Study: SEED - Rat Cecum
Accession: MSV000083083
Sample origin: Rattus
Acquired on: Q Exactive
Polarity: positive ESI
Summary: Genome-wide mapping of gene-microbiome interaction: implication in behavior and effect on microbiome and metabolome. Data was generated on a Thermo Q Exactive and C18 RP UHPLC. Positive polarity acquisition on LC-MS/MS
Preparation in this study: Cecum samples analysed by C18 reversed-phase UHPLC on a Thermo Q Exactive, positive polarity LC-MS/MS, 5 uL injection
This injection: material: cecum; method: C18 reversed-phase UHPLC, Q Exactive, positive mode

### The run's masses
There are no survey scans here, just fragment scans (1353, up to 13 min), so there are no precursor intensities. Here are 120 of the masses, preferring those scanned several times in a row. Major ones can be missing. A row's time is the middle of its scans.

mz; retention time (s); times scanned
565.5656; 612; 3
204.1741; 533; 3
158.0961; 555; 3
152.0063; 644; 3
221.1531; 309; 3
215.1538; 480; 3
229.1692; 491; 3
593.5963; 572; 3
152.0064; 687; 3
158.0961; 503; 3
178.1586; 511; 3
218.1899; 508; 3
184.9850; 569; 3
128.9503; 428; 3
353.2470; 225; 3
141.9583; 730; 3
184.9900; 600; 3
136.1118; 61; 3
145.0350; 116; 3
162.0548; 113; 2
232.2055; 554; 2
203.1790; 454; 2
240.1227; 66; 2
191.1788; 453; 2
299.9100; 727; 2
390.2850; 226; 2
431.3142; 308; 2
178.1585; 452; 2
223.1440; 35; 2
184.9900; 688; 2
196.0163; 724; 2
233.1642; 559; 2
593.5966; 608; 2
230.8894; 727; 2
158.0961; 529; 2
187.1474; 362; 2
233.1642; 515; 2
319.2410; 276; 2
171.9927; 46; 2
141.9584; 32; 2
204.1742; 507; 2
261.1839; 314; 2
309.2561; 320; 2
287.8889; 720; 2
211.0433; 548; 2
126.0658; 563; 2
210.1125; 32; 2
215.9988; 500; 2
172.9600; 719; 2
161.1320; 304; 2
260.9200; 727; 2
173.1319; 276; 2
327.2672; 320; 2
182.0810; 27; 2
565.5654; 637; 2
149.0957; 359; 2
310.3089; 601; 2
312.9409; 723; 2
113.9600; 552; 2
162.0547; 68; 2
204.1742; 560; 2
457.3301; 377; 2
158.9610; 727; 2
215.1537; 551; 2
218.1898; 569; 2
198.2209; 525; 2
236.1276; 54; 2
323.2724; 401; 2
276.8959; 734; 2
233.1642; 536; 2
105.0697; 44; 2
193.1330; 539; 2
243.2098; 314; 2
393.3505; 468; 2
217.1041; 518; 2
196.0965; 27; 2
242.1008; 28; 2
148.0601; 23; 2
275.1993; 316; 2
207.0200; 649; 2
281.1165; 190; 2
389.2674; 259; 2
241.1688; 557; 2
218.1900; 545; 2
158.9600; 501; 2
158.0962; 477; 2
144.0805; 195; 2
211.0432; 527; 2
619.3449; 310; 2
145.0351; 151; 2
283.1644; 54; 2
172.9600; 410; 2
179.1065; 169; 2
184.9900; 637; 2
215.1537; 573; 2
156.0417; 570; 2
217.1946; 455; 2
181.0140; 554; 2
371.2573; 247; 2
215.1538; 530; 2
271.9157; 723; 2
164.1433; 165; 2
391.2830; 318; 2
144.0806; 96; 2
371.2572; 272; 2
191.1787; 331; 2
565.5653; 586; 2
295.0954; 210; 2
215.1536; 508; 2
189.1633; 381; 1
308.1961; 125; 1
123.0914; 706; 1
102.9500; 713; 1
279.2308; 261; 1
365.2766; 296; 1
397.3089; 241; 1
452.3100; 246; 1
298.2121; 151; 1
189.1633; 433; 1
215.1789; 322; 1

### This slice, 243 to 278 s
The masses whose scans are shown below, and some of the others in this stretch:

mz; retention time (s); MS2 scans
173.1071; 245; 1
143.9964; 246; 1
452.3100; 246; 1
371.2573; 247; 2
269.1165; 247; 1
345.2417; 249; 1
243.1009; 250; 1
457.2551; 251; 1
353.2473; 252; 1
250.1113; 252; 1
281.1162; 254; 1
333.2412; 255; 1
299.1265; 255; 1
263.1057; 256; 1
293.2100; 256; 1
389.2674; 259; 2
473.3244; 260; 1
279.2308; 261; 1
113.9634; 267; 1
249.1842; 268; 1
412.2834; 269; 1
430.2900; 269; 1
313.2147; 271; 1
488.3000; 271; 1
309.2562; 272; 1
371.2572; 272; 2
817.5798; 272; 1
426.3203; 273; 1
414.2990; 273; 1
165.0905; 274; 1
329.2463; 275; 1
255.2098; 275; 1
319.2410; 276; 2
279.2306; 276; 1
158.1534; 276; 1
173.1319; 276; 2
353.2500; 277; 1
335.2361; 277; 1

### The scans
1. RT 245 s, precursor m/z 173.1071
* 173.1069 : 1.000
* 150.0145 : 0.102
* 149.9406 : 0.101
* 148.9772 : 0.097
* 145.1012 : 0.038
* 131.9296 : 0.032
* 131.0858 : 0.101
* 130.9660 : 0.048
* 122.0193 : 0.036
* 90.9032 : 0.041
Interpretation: Composition C11H13N2+; not identified further. This scan alone may not settle the call.

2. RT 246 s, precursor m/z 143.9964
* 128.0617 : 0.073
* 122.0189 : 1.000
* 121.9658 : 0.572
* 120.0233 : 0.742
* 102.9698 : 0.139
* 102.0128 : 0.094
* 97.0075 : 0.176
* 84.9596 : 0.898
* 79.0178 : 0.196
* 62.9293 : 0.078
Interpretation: Likely inorganic or metal-containing ion. This scan alone may not settle the call. Confidence 0.78.

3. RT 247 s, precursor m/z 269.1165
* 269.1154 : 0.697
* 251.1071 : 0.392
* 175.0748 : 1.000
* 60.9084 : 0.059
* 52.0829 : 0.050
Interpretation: C17H17O3+; most likely C17H16O3 as [M+H]+. No structure assigned. Confidence 0.77.
Annotated peaks:
- 175.0748 C11H11O2+ loss of C6H6O
- 251.1071 C17H15O2+ loss of H2O
- 269.1154 C17H17O3+ (precursor)

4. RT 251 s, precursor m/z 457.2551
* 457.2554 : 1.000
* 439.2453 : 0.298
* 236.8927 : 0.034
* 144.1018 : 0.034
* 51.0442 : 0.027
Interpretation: Composition C25H38NaO6+; not identified further. This scan alone may not settle the call. Confidence 0.93.
Annotated peaks:
- 439.2453 C25H36NaO5+ loss of H2O
- 457.2554 C25H38NaO6+ (precursor)

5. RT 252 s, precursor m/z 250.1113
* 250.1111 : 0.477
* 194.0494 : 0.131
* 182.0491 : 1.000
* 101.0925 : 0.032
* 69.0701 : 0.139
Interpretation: [M+H]+ of C11H15N5S; best candidate, uncertain: N-(3-methylbut-2-enyl)-2-methylsulfanyl-7H-purin-6-amine, CSc1nc(NCC=C(C)C)c2[nH]cnc2n1. Confidence 0.62.
Annotated peaks:
- 69.0701 C5H9+
- 182.0491 C6H8N5S+ loss of C5H8
- 194.0494 C7H8N5S+ loss of C4H8
- 250.1111 C11H16N5S+ (precursor)
Possible structures for C11H15N5S [M+H]+ (probability):
- 62% N-(3-methylbut-2-enyl)-2-methylsulfanyl-7H-purin-6-amine, CSc1nc(NCC=C(C)C)c2[nH]cnc2n1
- 38% something else

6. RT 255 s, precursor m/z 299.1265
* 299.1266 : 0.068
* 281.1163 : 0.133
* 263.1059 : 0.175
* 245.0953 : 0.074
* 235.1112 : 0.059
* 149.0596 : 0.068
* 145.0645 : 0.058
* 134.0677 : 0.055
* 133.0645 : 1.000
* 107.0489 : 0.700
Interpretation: Neutral formula C18H18O4 ([M+H]+); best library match Enterolactone, SMILES O=C1OCC(Cc2cccc(O)c2)C1Cc1cccc(O)c1. Belongs to Lignans, neolignans and related compounds / Furanoid lignans.
Annotated peaks:
- 107.0489 C7H7O+ from *Cc1cccc(O)c1
- 133.0645 C9H9O+
- 145.0645 C10H9O+
- 149.0596 C9H9O2+
- 235.1112 C17H15O+ loss of CH2O2 + H2O
- 245.0953 C18H13O+ loss of 3 H2O
- 263.1059 C18H15O2+ loss of 2 H2O
- 281.1163 C18H17O3+ loss of H2O
- 299.1266 C18H19O4+ (precursor)

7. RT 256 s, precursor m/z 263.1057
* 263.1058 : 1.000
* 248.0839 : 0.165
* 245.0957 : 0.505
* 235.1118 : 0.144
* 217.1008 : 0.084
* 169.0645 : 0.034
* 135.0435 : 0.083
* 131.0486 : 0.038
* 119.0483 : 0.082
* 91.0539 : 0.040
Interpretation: Elutes with scan 6, and together they fit one molecule, C18H18O4, as [M+H]+ there and [M+H-2H2O]+ here. The ion is then C18H15O2+.
Annotated peaks:
- 91.0539 C7H7+
- 119.0483 C8H7O+
- 131.0486 C9H7O+
- 135.0435 C8H7O2+
- 169.0645 C12H9O+ loss of C6H6O
- 217.1008 C17H13+ loss of CH2O2
- 235.1118 C17H15O+ loss of CO
- 245.0957 C18H13O+ loss of H2O
- 263.1058 C18H15O2+ (precursor)

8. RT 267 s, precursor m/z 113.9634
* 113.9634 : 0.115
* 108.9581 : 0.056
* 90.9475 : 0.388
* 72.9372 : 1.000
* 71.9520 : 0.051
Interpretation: Likely inorganic or metal-containing ion. Confidence 0.80.

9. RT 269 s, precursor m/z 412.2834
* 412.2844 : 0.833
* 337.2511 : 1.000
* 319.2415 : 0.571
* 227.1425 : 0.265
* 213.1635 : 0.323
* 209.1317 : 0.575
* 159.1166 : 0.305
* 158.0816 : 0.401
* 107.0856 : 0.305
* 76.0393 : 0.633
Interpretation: C26H38NO3+; most likely C26H41NO5 as [M+H-2H2O]+. No structure assigned. Confidence 0.90. Likely class: Steroids and steroid derivatives.
Annotated peaks:
- 76.0393 C2H6NO2+
- 107.0856 C8H11+
- 158.0816 C7H12NO3+
- 159.1166 C12H15+
- 209.1317 C16H17+
- 213.1635 C16H21+
- 227.1425 C16H19O+
- 319.2415 C24H31+ loss of C2H7NO3
- 337.2511 C24H33O+ loss of C2H5NO2
- 412.2844 C26H38NO3+ (precursor)

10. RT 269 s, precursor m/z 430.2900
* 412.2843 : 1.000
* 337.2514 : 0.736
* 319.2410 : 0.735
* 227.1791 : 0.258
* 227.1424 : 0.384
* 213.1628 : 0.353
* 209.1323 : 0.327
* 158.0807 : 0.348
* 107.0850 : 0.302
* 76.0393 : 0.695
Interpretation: By mass alone: 158.0807 C7H12NO3+, 107.0850 C8H11+, 76.0393 C2H6NO2+.

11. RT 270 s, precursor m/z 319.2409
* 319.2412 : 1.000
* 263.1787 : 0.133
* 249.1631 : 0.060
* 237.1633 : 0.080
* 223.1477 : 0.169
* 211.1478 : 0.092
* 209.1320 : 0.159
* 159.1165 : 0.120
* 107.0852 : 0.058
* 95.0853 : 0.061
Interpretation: Tentative composition C24H31+. Confidence 0.77.
Annotated peaks:
- 95.0853 C7H11+
- 107.0852 C8H11+
- 159.1165 C12H15+
- 209.1320 C16H17+
- 211.1478 C16H19+
- 223.1477 C17H19+ loss of C7H12
- 237.1633 C18H21+ loss of C6H10
- 249.1631 C19H21+ loss of C5H10
- 263.1787 C20H23+ loss of C4H8
- 319.2412 C24H31+ (precursor)

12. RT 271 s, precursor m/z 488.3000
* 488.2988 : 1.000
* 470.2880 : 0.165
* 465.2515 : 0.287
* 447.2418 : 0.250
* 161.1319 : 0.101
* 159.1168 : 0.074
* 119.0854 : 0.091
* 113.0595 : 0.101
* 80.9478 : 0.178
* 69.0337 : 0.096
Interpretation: Tentative composition C28H42NO6+. This scan alone may not settle the call. Confidence 0.73.
Annotated peaks:
- 69.0337 C4H5O+
- 113.0595 C6H9O2+
- 119.0854 C9H11+
- 159.1168 C12H15+
- 161.1319 C12H17+
- 470.2880 C28H40NO5+ loss of H2O
- 488.2988 C28H42NO6+ (precursor)

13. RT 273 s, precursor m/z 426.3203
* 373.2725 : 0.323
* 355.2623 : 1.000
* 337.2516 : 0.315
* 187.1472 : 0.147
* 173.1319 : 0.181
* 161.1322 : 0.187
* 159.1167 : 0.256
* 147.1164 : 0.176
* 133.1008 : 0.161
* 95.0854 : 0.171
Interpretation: Likely Muricholic acid, CC(CCC(=O)O)C1CCC2C3C(O)C(O)C4CC(O)CCC4(C)C3CCC12C (C24H40O5, [M+NH4]+). Confidence 0.73. Likely class: Steroids and steroid derivatives.
Annotated peaks:
- 95.0854 C7H11+
- 133.1008 C10H13+
- 147.1164 C11H15+
- 159.1167 C12H15+
- 161.1322 C12H17+
- 173.1319 C13H17+
- 187.1472 C14H19+
- 337.2516 C24H33O+
- 355.2623 C24H35O2+
- 373.2725 C24H37O3+ loss of 2 H2O + NH3
Possible structures for C24H40O5 [M+NH4]+ (probability):
- 73% Muricholic acid, CC(CCC(=O)O)C1CCC2C3C(O)C(O)C4CC(O)CCC4(C)C3CCC12C
- 5% CC(CCC(=O)O)C1CCC2C3C(O)CC4CC(O)CCC4(C)C3C(O)CC12C
- 22% something else

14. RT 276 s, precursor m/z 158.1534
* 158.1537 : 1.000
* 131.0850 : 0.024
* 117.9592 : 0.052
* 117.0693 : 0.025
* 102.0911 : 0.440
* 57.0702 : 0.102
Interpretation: C9H20NO+; most likely C9H19NO as [M+H]+. No structure assigned. This scan alone may not settle the call. Confidence 0.92.
Annotated peaks:
- 57.0702 C4H9+
- 102.0911 C5H12NO+ loss of C4H8
- 158.1537 C9H20NO+ (precursor)

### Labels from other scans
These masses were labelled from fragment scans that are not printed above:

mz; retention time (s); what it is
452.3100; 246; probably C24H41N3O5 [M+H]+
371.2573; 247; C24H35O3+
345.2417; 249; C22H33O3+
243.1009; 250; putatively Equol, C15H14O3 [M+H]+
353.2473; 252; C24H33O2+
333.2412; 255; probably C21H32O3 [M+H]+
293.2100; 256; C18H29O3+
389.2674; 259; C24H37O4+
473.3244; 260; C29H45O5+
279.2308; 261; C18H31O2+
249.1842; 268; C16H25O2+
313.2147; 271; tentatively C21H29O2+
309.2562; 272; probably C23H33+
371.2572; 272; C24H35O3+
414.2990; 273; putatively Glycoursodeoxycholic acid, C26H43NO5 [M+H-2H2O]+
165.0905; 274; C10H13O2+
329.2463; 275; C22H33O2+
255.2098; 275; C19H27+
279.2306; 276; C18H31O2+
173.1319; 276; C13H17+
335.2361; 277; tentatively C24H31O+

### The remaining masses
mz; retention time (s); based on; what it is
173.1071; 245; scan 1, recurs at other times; probably C11H13N2+ (perhaps background, or a peak's tail)
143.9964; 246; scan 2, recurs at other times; probably an inorganic or metal-containing ion (perhaps background, or a peak's tail)
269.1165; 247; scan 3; probably C17H16O3 [M+H]+
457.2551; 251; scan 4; probably C25H38NaO6+
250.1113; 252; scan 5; tentatively N-(3-methylbut-2-enyl)-2-methylsulfanyl-7H-purin-6-amine, C11H15N5S [M+H]+
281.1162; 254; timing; probably [M+H-H2O]+ of the molecule that gives 299.1265 (putatively Enterolactone)
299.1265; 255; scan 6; putatively Enterolactone, C18H18O4 [M+H]+
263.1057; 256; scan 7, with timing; probably [M+H-2H2O]+ of the molecule that gives 299.1265 (putatively Enterolactone)
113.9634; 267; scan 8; probably an inorganic or metal-containing ion
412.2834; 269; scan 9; probably C26H41NO5 [M+H-2H2O]+
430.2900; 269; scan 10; unassigned
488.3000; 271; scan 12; tentatively C28H42NO6+
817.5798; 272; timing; probably [2M+H]+ of the molecule that gives 426.3203 (likely Muricholic acid)
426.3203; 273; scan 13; likely Muricholic acid, C24H40O5 [M+NH4]+
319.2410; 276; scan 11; tentatively C24H31+
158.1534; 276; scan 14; probably C9H19NO [M+H]+
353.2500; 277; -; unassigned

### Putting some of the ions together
- At 255 s, 3 masses probably come from one molecule, putatively Enterolactone (C18H18O4): 299.1265 [M+H]+, 281.1162 [M+H-H2O]+ and 263.1057 [M+H-2H2O]+.
- At 273 s, 2 masses probably come from one molecule, likely Muricholic acid (C24H40O5): 426.3203 [M+NH4]+ and 817.5798 [2M+H]+.